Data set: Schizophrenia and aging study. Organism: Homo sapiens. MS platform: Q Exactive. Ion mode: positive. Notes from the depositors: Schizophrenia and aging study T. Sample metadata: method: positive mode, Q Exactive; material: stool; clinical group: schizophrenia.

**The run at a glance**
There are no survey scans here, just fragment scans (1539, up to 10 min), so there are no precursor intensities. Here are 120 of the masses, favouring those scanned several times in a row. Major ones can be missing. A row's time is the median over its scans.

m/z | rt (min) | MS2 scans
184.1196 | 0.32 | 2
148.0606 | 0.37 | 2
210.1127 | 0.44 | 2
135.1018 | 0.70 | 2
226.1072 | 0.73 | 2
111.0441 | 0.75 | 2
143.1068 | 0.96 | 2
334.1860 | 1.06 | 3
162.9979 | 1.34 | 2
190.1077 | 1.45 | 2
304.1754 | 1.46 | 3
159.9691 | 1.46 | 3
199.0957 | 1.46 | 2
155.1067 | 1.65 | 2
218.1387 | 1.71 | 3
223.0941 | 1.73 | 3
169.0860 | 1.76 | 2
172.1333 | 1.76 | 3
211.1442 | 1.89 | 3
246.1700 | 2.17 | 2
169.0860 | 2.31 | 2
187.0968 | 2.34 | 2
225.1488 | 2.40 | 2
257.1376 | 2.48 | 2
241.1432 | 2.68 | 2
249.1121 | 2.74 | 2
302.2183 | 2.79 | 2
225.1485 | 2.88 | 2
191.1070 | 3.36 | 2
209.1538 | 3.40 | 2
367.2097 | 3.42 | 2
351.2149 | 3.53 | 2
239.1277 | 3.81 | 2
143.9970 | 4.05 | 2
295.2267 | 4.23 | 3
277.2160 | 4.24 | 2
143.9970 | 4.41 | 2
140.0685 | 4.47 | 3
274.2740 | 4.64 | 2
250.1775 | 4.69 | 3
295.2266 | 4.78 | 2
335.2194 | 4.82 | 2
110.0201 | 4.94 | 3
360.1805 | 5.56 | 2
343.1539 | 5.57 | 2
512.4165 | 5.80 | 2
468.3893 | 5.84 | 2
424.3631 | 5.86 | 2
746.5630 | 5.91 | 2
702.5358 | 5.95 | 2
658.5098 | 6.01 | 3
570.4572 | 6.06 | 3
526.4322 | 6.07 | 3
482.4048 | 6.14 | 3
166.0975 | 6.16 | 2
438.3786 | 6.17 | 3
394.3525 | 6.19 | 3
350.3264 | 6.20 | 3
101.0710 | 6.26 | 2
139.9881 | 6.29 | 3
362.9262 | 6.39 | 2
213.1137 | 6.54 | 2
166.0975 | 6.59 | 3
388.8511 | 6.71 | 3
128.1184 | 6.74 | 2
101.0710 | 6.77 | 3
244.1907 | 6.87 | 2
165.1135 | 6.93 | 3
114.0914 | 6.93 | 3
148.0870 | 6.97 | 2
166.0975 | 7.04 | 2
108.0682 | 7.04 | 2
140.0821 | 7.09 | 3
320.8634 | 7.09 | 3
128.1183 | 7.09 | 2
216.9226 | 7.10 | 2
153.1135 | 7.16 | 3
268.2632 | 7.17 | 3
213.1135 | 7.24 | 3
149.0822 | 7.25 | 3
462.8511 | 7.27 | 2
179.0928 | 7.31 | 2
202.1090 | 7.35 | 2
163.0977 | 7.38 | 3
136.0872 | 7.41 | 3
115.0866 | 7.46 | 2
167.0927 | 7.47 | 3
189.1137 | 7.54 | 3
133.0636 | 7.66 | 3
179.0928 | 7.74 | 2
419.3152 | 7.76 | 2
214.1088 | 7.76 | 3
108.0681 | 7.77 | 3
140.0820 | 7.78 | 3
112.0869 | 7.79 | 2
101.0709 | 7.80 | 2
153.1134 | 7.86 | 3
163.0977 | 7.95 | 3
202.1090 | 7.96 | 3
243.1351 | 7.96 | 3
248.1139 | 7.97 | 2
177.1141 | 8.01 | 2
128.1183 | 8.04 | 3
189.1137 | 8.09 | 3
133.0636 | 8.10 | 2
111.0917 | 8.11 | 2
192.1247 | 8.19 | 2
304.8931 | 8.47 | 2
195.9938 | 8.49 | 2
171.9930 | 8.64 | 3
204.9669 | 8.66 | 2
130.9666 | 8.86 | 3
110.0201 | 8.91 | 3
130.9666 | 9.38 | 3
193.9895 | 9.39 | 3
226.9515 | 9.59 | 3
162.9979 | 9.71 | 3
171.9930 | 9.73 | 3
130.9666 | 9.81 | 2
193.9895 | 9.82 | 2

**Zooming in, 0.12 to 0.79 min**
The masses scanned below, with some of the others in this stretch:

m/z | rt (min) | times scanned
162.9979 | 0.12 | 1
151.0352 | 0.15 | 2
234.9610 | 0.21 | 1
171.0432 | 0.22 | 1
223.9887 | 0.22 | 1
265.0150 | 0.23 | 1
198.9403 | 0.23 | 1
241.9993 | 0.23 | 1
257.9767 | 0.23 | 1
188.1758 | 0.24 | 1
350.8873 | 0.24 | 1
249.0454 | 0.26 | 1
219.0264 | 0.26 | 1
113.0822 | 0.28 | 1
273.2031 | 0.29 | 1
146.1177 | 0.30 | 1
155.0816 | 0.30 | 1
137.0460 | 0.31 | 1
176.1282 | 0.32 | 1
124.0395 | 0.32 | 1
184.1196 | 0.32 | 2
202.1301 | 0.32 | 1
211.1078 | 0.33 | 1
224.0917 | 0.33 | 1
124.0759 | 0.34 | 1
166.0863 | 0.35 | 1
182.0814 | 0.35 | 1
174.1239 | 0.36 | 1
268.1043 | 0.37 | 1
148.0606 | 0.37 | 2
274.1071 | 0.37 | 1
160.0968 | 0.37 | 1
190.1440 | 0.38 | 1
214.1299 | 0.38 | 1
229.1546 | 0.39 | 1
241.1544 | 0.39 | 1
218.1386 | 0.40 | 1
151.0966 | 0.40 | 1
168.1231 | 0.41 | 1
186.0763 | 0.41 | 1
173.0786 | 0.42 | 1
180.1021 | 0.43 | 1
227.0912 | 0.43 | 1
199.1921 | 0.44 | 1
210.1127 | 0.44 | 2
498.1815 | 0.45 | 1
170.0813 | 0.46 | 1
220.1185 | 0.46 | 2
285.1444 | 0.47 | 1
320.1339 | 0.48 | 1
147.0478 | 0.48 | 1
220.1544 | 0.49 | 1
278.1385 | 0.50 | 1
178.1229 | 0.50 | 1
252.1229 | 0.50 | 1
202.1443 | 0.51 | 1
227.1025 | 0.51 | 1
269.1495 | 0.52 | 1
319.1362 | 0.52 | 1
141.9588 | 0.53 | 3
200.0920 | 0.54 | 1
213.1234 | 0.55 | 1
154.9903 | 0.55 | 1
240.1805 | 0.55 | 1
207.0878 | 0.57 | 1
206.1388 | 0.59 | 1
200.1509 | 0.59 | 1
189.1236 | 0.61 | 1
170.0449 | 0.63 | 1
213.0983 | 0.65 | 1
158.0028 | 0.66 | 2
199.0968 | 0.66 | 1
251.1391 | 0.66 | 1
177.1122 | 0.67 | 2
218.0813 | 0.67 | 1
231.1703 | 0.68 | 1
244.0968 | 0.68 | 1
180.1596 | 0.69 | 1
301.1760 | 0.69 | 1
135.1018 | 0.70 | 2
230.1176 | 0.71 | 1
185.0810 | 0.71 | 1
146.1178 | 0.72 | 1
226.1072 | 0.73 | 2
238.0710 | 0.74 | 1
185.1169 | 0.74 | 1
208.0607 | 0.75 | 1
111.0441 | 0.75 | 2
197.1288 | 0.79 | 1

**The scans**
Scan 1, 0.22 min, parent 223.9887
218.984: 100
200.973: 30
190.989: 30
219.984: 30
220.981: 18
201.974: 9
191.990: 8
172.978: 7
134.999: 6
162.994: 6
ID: Reads as metal adduct ion.

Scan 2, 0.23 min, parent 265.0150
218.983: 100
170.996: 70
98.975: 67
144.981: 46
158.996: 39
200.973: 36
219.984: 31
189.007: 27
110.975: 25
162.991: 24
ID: Likely calcium adduct ion: CaC12H10O3Na+.

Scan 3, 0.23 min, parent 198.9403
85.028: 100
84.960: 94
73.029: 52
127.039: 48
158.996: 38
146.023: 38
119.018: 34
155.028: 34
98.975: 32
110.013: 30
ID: Not annotated.

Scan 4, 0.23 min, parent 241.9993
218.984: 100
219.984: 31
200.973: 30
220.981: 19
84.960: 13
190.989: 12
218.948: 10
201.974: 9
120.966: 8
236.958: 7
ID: Reads as inorganic or metal-containing ion.

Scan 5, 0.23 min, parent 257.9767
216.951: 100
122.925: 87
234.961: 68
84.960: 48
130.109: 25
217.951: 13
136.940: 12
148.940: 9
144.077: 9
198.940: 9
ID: Reads as inorganic or metal-containing ion. A better scan would help confirm this.

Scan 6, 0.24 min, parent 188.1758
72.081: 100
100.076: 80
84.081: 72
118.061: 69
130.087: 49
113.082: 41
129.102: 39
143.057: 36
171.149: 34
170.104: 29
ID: [M+H]+ of C9H21N3O; a weak lead is N1-Acetylspermidine, CC(=O)NCCCNCCCCN or something close to it.
Ranked candidates for C9H21N3O [M+H]+:
- N1-Acetylspermidine, CC(=O)NCCCNCCCCN 0.35
- N8-Acetylspermidine, CC(=O)NCCCCNCCCN 0.05
- CNCCCNCCCNC(C)=O (in silico) 0.03
- not listed 0.57
Assigned peaks:
- 171.149 C9H19N2O+ (loss of NH3)
- 129.102 C6H13N2O+ (loss of C3H9N)
- 100.076 C5H10NO+ (loss of C4H12N2)
- 84.081 C5H10N+ (loss of C4H12N2O)
- 72.081 C4H10N+ (loss of C5H12N2O)

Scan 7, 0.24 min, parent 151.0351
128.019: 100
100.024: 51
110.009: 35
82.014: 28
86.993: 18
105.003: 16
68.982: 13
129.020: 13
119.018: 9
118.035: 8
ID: Likely magnesium adduct ion: MgC5H7N2O2+. A better scan would help confirm this.

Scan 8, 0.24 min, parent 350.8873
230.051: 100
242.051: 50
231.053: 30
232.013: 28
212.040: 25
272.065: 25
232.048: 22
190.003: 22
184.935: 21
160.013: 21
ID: Reads as inorganic or metal-containing ion. A better scan would help confirm this.

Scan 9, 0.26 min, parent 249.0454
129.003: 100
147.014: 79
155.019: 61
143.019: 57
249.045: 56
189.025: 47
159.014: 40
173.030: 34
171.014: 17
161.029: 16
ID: Losses from the precursor: C2H4O2 to 189.025.

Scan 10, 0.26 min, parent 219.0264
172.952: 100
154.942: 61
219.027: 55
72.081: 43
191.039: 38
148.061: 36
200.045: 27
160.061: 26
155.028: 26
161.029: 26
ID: Unassigned.

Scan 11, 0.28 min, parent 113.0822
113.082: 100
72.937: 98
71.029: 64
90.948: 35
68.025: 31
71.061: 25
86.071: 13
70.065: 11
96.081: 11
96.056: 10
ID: C4H9N4+; most likely C4H8N4 as [M+H]+. No structure assigned.

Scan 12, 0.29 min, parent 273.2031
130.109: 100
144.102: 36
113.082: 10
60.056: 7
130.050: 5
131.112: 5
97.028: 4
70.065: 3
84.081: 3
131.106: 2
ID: Small ions: 113.082 C4H9N4+. Formula candidates: C11H25N6O2+, score 0.08.

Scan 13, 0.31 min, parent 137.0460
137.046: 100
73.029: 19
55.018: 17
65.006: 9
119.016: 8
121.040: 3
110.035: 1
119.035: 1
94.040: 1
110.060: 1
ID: C5H5N4O+; most likely C5H4N4O as [M+H]+. No structure assigned.

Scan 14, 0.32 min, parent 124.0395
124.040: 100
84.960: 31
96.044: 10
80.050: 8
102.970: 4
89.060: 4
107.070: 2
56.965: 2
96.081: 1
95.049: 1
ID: Composition C6H6NO2+; not identified further.

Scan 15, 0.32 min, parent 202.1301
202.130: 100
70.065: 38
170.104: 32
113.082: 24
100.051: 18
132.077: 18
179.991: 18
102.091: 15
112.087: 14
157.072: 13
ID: Composition C7H16N5O2+; not identified further. Another ion of the same compound would help confirm this.
Assigned peaks:
- 202.130 C7H16N5O2+ (precursor)
- 170.104 C6H12N5O+ (loss of CH4O)
- 157.072 C5H9N4O2+ (loss of C2H7N)
- 132.077 C4H10N3O2+ (loss of C3H6N2)
- 113.082 C4H9N4+ (loss of C3H7NO2)
- 112.087 C5H10N3+ (loss of C2H6N2O2)
- 102.091 C5H12NO+ (loss of C2H4N4O)
- 100.051 C3H6N3O+ (loss of C4H10N2O)
- 70.065 C4H8N+ (loss of C3H8N4O2)

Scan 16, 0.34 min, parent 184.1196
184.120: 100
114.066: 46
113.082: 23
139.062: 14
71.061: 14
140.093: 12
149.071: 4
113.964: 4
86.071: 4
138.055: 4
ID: C7H14N5O+; most likely C7H13N5O as [M+H]+. No structure assigned.
Assigned peaks:
- 184.120 C7H14N5O+ (precursor)
- 140.093 C5H10N5+ (loss of C2H4O)
- 139.062 C5H7N4O+ (loss of C2H7N)
- 114.066 C4H8N3O+ (loss of C3H6N2)
- 113.082 C4H9N4+ (loss of C3H5NO)
- 86.071 C3H8N3+ (loss of C4H6N2O)
- 71.061 C3H7N2+ (loss of C4H7N3O)

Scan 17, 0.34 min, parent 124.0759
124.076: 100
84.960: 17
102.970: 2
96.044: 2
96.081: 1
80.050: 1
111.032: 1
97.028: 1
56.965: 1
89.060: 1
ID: Composition C7H10NO+; not identified further. A better scan would help confirm this.

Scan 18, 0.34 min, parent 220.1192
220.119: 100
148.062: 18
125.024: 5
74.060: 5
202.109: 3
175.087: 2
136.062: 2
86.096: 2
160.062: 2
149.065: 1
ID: Ion formula probably C10H14N5O+.
Assigned peaks:
- 220.119 C10H14N5O+ (precursor)
- 202.109 C10H12N5+ (loss of H2O)
- 160.062 C7H6N5+ (loss of C3H8O)
- 148.062 C6H6N5+ (loss of C4H8O)
- 136.062 C5H6N5+ (loss of C5H8O)
- 74.060 C3H8NO+ (loss of C7H6N4)

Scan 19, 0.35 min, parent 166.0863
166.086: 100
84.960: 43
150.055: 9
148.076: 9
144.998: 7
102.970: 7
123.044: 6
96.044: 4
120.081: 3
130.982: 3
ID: Composition C9H12NO2+; not identified further.

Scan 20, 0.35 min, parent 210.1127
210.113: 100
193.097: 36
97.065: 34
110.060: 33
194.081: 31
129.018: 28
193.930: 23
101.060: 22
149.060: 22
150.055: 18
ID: C11H16NO3+; most likely C11H15NO3 as [M+H]+. No structure assigned.
Ranked candidates for C11H15NO3 [M+H]+:
- p-Lactophenetide, CCOc1ccc(NC(=O)C(C)O)cc1 0.11
- not listed 0.89
Assigned peaks:
- 210.113 C11H16NO3+ (precursor)
- 194.081 C10H12NO3+ (loss of CH4)
- 150.055 C8H8NO2+ (loss of C3H8O)
- 149.060 C9H9O2+ (loss of C2H7NO)
- 110.060 C6H8NO+ (loss of C5H8O2)
- 101.060 C5H9O2+ (loss of C6H7NO)
- 97.065 C6H9O+ (loss of C5H7NO2)

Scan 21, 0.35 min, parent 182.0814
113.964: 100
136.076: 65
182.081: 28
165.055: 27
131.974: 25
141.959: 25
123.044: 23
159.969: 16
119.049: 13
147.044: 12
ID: Composition C9H12NO3+; not identified further.

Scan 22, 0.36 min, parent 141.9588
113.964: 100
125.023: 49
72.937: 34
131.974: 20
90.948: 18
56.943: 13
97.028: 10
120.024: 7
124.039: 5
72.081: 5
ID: Reads as inorganic or metal-containing ion.

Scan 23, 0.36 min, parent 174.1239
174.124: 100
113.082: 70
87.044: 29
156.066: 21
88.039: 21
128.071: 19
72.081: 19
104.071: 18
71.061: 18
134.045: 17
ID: C7H16N3O2+; most likely C7H15N3O2 as [M+H]+. No structure assigned. Likely class: Carboxylic acids and derivatives.
Ranked candidates for C7H15N3O2 [M+H]+:
- CN=C(NC)NCCCC(=O)O (in silico) 0.15
- not listed 0.85
Assigned peaks:
- 174.124 C7H16N3O2+ (precursor)
- 128.071 C6H10NO2+ (loss of CH6N2)
- 104.071 C4H10NO2+ (loss of C3H6N2)
- 88.039 C3H6NO2+ (loss of C4H10N2)
- 87.044 C4H7O2+ (loss of C3H9N3)
- 72.081 C4H10N+ (loss of C3H6N2O2)
- 71.061 C3H7N2+ (loss of C4H9NO2)

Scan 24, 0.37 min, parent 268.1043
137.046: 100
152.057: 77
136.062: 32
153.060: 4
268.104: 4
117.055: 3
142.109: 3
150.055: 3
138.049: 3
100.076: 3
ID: C10H14N5O4+; most likely C10H13N5O4 as [M+H]+. No structure assigned. Likely class: Purine nucleosides.
Ranked candidates for C10H13N5O4 [M+H]+:
- 2'-Deoxyguanosine, N=c1nc(O)c2ncn(C3CC(O)C(CO)O3)c2[nH]1 0.14
- not listed 0.86
Assigned peaks:
- 268.104 C10H14N5O4+ (precursor)
- 152.057 C5H6N5O+ (loss of C5H8O3)
- 137.046 C5H5N4O+ (loss of C5H9NO3)
- 136.062 C5H6N5+ (loss of C5H8O4)

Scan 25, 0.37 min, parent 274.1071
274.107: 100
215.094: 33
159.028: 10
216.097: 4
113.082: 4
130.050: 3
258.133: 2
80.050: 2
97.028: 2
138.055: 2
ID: Ion formula probably C15H16NO4+. A better scan would help confirm this.
Assigned peaks:
- 274.107 C15H16NO4+ (precursor)
- 215.094 C13H13NO2+•
- 138.055 C7H8NO2+ (loss of C8H8O2)
- 130.050 C5H8NO3+ (loss of C10H8O)
- 97.028 C5H5O2+ (loss of C10H11NO2)
- 80.050 C5H6N+ (loss of C10H10O4)

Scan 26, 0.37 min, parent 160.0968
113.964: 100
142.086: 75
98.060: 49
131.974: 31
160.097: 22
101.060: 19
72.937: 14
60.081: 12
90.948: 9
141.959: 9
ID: C7H14NO3+; most likely C7H13NO3 as [M+H]+. No structure assigned.
Assigned peaks:
- 160.097 C7H14NO3+ (precursor)
- 142.086 C7H12NO2+ (loss of H2O)
- 101.060 C5H9O2+ (loss of C2H5NO)
- 98.060 C5H8NO+ (loss of C2H6O2)
- 60.081 C3H10N+ (loss of C4H4O3)

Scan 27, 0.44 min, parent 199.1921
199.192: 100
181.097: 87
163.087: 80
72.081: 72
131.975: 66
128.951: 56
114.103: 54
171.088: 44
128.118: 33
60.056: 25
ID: Composition C10H23N4+; not identified further. A better scan would help confirm this. Much of the strong signal is not assigned to this ion.

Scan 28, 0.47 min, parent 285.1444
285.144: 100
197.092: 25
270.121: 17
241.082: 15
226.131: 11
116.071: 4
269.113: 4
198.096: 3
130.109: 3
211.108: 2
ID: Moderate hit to Palythene, C1(NC=CC)=C(OC)C(=NCC(=O)O)CC(O)(CO)C1; C13H20N2O5 as [M+H]+. The formula is firmer than the structure. Alternative with the same formula: CCC=NC1=C(OC)C(=NCC(=O)O)CC(O)(CO)C1. Compound class: Organic acids and derivatives > Carboxylic acids and derivatives.
Assigned peaks:
- 285.144 C13H21N2O5+ (precursor)
- 270.121 C12H18N2O5+•
- 241.082 C10H13N2O5+ (loss of C3H8)
- 226.131 C11H18N2O3+•
- 197.092 C9H13N2O3+ (loss of C4H8O2)

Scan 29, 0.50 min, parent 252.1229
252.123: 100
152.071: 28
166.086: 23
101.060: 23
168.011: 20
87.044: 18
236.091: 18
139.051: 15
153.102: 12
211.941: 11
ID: C13H18NO4+; most likely C13H17NO4 as [M+H]+. No structure assigned.
Ranked candidates for C13H17NO4 [M+H]+:
- 5-(4-acetamidophenoxy)pentanoic acid, CC(=O)Nc1ccc(OCCCCC(=O)O)cc1 0.14
- 5-(3-acetamidophenoxy)pentanoic acid, CC(=O)Nc1cccc(OCCCCC(=O)O)c1 0.04
- not listed 0.82
Assigned peaks:
- 252.123 C13H18NO4+ (precursor)
- 236.091 C12H14NO4+ (loss of CH4)
- 166.086 C9H12NO2+ (loss of C4H6O2)
- 152.071 C8H10NO2+ (loss of C5H8O2)
- 101.060 C5H9O2+ (loss of C8H9NO2)
- 87.044 C4H7O2+ (loss of C9H11NO2)

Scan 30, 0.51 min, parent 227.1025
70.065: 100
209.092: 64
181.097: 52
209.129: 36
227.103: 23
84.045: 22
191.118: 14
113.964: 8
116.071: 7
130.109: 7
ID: Likely Cyclo(Pro-Glu), O=C(O)CCC1NC(=O)C2CCCN2C1=O or a close isomer (C10H14N2O4, [M+H]+). Likely class: Carboxylic acids and derivatives.
Assigned peaks:
- 227.103 C10H15N2O4+ (precursor)
- 209.092 C10H13N2O3+ (loss of H2O)
- 181.097 C9H13N2O2+ (loss of CH2O2)
- 116.071 C5H10NO2+ (loss of C5H5NO2)
- 84.045 C4H6NO+ (loss of C6H9NO3)
- 70.065 C4H8N+ (loss of C6H7NO4)

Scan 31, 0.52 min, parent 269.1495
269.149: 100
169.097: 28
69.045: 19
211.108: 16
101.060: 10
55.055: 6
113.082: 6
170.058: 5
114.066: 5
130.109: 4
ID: Ion formula probably C13H21N2O4+.
Assigned peaks:
- 269.149 C13H21N2O4+ (precursor)
- 211.108 C10H15N2O3+ (loss of C3H6O)
- 170.058 C8H10O4+•
- 169.097 C8H13N2O2+ (loss of C5H8O2)
- 101.060 C5H9O2+ (loss of C8H12N2O2)
- 69.045 C3H5N2+
- 55.055 C4H7+

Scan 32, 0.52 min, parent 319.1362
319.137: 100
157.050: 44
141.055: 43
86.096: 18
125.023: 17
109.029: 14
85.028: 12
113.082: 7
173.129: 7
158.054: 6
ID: Small ions: 173.129 C8H17N2O2+, 141.055 C7H9O3+, 125.023 C6H5O3+, 113.082 C4H9N4+, 109.029 C6H5O2+, 86.096 C5H12N+, 85.028 C4H5O2+. Often a marker: 86.096 (leucine or isoleucine immonium); isomers are possible.

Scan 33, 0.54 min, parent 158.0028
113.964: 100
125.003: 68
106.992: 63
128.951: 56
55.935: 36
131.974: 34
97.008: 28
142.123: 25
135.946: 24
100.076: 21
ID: Reads as inorganic or metal-containing ion.

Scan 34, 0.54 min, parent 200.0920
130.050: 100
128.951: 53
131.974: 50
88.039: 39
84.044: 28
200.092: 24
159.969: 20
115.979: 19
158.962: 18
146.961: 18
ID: C9H14NO4+; most likely C9H13NO4 as [M+H]+. No structure assigned.

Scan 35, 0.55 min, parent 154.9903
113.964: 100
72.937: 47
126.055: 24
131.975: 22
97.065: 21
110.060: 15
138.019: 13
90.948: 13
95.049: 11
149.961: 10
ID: Reads as inorganic or metal-containing ion.

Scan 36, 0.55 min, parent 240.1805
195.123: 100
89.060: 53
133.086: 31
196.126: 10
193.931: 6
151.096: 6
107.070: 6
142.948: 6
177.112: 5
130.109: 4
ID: Likely 3,6,9,12-Tetraoxatetradecan-1-ol, CCOCCOCCOCCOCCO (C10H22O5, [M+NH4]+).
Ranked candidates for C10H22O5 [M+NH4]+:
- 3,6,9,12-Tetraoxatetradecan-1-ol, CCOCCOCCOCCOCCO 0.72
- not listed 0.28
Assigned peaks:
- 195.123 C8H19O5+ (loss of C2H7N)
- 177.112 C8H17O4+
- 151.096 C6H15O4+ (loss of C4H11NO)
- 107.070 C4H11O3+ (loss of C6H15NO2)
- 89.060 C4H9O2+

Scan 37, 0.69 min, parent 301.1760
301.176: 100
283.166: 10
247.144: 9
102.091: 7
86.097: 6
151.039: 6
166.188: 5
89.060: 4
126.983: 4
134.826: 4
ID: Composition C14H25N2O5+; not identified further. A better scan would help confirm this.
Assigned peaks:
- 301.176 C14H25N2O5+ (precursor)
- 283.166 C14H23N2O4+ (loss of H2O)
- 247.144 C14H19N2O2+ (loss of 3 H2O)
- 151.039 C8H7O3+
- 102.091 C5H12NO+ (loss of C9H13NO4)
- 89.060 C4H9O2+
- 86.097 C5H12N+

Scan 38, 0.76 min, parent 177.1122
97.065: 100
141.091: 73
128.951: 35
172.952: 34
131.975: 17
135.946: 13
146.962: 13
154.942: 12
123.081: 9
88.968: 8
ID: C8H17O4+; most likely C8H16O4 as [M+H]+. No structure assigned.
Ranked candidates for C8H16O4 [M+H]+:
- CC(O)C1(O)CCC(O)OC1C (in silico) 0.18
- 2,3-Dihydropyrenophorolic acid, CC(O)CCC(O)CCC(=O)O 0.04
- not listed 0.78
Assigned peaks:
- 141.091 C8H13O2+ (loss of 2 H2O)
- 123.081 C8H11O+ (loss of 3 H2O)
- 97.065 C6H9O+

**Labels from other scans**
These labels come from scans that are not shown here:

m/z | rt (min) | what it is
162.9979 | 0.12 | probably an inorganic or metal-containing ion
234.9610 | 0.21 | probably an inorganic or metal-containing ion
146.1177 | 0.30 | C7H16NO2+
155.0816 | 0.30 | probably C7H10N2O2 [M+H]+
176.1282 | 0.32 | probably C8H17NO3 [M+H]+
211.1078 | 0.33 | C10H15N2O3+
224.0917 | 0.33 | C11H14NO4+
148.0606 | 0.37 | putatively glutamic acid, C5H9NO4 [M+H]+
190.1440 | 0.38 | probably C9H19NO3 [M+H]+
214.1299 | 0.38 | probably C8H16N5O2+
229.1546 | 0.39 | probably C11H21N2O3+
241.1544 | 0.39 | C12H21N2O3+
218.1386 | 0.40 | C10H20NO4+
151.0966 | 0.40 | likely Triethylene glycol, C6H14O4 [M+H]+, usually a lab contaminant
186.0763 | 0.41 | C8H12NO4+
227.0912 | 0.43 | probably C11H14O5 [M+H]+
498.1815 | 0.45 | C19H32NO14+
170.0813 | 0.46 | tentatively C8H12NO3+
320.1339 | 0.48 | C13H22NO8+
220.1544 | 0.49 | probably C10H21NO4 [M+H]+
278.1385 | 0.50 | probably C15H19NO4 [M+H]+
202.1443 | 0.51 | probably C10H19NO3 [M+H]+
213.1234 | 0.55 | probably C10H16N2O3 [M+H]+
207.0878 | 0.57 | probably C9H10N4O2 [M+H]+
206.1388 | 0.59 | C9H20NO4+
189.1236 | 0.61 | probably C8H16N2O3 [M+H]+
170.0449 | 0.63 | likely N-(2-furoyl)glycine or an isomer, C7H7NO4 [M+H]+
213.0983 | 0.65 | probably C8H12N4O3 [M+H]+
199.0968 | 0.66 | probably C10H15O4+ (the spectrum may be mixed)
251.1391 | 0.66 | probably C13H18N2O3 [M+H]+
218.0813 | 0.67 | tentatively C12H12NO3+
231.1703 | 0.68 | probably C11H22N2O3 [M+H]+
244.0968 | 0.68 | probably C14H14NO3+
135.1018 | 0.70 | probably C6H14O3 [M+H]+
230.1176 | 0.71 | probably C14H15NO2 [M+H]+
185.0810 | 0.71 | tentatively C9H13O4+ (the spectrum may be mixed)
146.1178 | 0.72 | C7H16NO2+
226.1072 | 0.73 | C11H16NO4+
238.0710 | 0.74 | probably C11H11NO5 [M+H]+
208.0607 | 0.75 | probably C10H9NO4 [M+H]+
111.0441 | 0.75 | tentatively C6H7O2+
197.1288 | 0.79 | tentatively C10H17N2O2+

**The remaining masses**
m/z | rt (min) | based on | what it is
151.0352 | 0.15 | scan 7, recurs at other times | probably a magnesium adduct ion (perhaps background, or a peak's tail)
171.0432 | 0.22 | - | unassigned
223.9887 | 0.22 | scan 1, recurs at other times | probably a metal adduct ion (perhaps background, or a peak's tail)
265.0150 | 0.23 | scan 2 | probably a calcium adduct ion
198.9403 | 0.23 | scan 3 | unassigned
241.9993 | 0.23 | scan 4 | probably an inorganic or metal-containing ion
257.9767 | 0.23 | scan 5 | probably an inorganic or metal-containing ion
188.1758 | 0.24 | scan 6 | tentatively N1-Acetylspermidine or an isomer, C9H21N3O [M+H]+
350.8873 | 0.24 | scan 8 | probably an inorganic or metal-containing ion
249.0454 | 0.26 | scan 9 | unassigned
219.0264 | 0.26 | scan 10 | unassigned
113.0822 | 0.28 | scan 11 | probably C4H8N4 [M+H]+
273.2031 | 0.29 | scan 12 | unassigned
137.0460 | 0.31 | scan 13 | probably C5H4N4O [M+H]+
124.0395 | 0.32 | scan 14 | probably C6H6NO2+
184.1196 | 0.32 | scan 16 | probably C7H13N5O [M+H]+
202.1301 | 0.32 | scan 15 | probably C7H16N5O2+
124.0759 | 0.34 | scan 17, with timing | probably [M+H-2H2O]+ of the molecule that gives 160.0968 (C7H13NO3)
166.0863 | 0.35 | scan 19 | probably C9H12NO2+
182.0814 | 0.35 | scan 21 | probably C9H12NO3+
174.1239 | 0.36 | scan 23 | probably C7H15N3O2 [M+H]+
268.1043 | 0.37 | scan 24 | probably C10H13N5O4 [M+H]+
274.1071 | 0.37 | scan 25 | tentatively C15H16NO4+
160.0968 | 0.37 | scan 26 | probably C7H13NO3 [M+H]+
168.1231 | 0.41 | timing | probably [M+NH4]+ of the molecule that gives 151.0966 (likely Triethylene glycol), usually a lab contaminant
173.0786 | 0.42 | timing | probably [M+Na]+ of the molecule that gives 151.0966 (likely Triethylene glycol), usually a lab contaminant
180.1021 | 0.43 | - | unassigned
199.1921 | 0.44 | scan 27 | probably C10H23N4+ (the spectrum may be mixed)
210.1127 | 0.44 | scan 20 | probably C11H15NO3 [M+H]+
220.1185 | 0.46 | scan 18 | tentatively C10H14N5O+
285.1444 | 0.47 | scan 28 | tentatively Palythene or an isomer, C13H20N2O5 [M+H]+
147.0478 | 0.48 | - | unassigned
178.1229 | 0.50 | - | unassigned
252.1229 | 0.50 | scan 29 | probably C13H17NO4 [M+H]+
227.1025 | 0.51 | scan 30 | likely Cyclo(Pro-Glu) or an isomer, C10H14N2O4 [M+H]+
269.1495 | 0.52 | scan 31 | tentatively C13H21N2O4+
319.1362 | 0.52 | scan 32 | unassigned
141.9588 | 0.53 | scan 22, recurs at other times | probably an inorganic or metal-containing ion (perhaps background, or a peak's tail)
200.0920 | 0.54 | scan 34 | probably C9H13NO4 [M+H]+
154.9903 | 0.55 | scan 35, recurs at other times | probably an inorganic or metal-containing ion (perhaps background, or a peak's tail)
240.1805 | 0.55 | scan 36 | likely 3,6,9,12-Tetraoxatetradecan-1-ol, C10H22O5 [M+NH4]+, usually a lab contaminant
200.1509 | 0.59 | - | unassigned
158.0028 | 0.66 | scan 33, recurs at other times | probably an inorganic or metal-containing ion (perhaps background, or a peak's tail)
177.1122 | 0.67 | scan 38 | probably C8H16O4 [M+H]+
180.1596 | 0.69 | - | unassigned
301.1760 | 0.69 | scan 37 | probably C14H25N2O5+
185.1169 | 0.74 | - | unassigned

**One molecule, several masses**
- At 0.37 min, 2 masses probably come from one molecule, C7H13NO3: 160.0968 [M+H]+ and 124.0759 [M+H-2H2O]+.
- At 0.40 min, 3 masses probably come from one molecule, likely Triethylene glycol (C6H14O4), usually a lab contaminant: 151.0966 [M+H]+, 173.0786 [M+Na]+ and 168.1231 [M+NH4]+.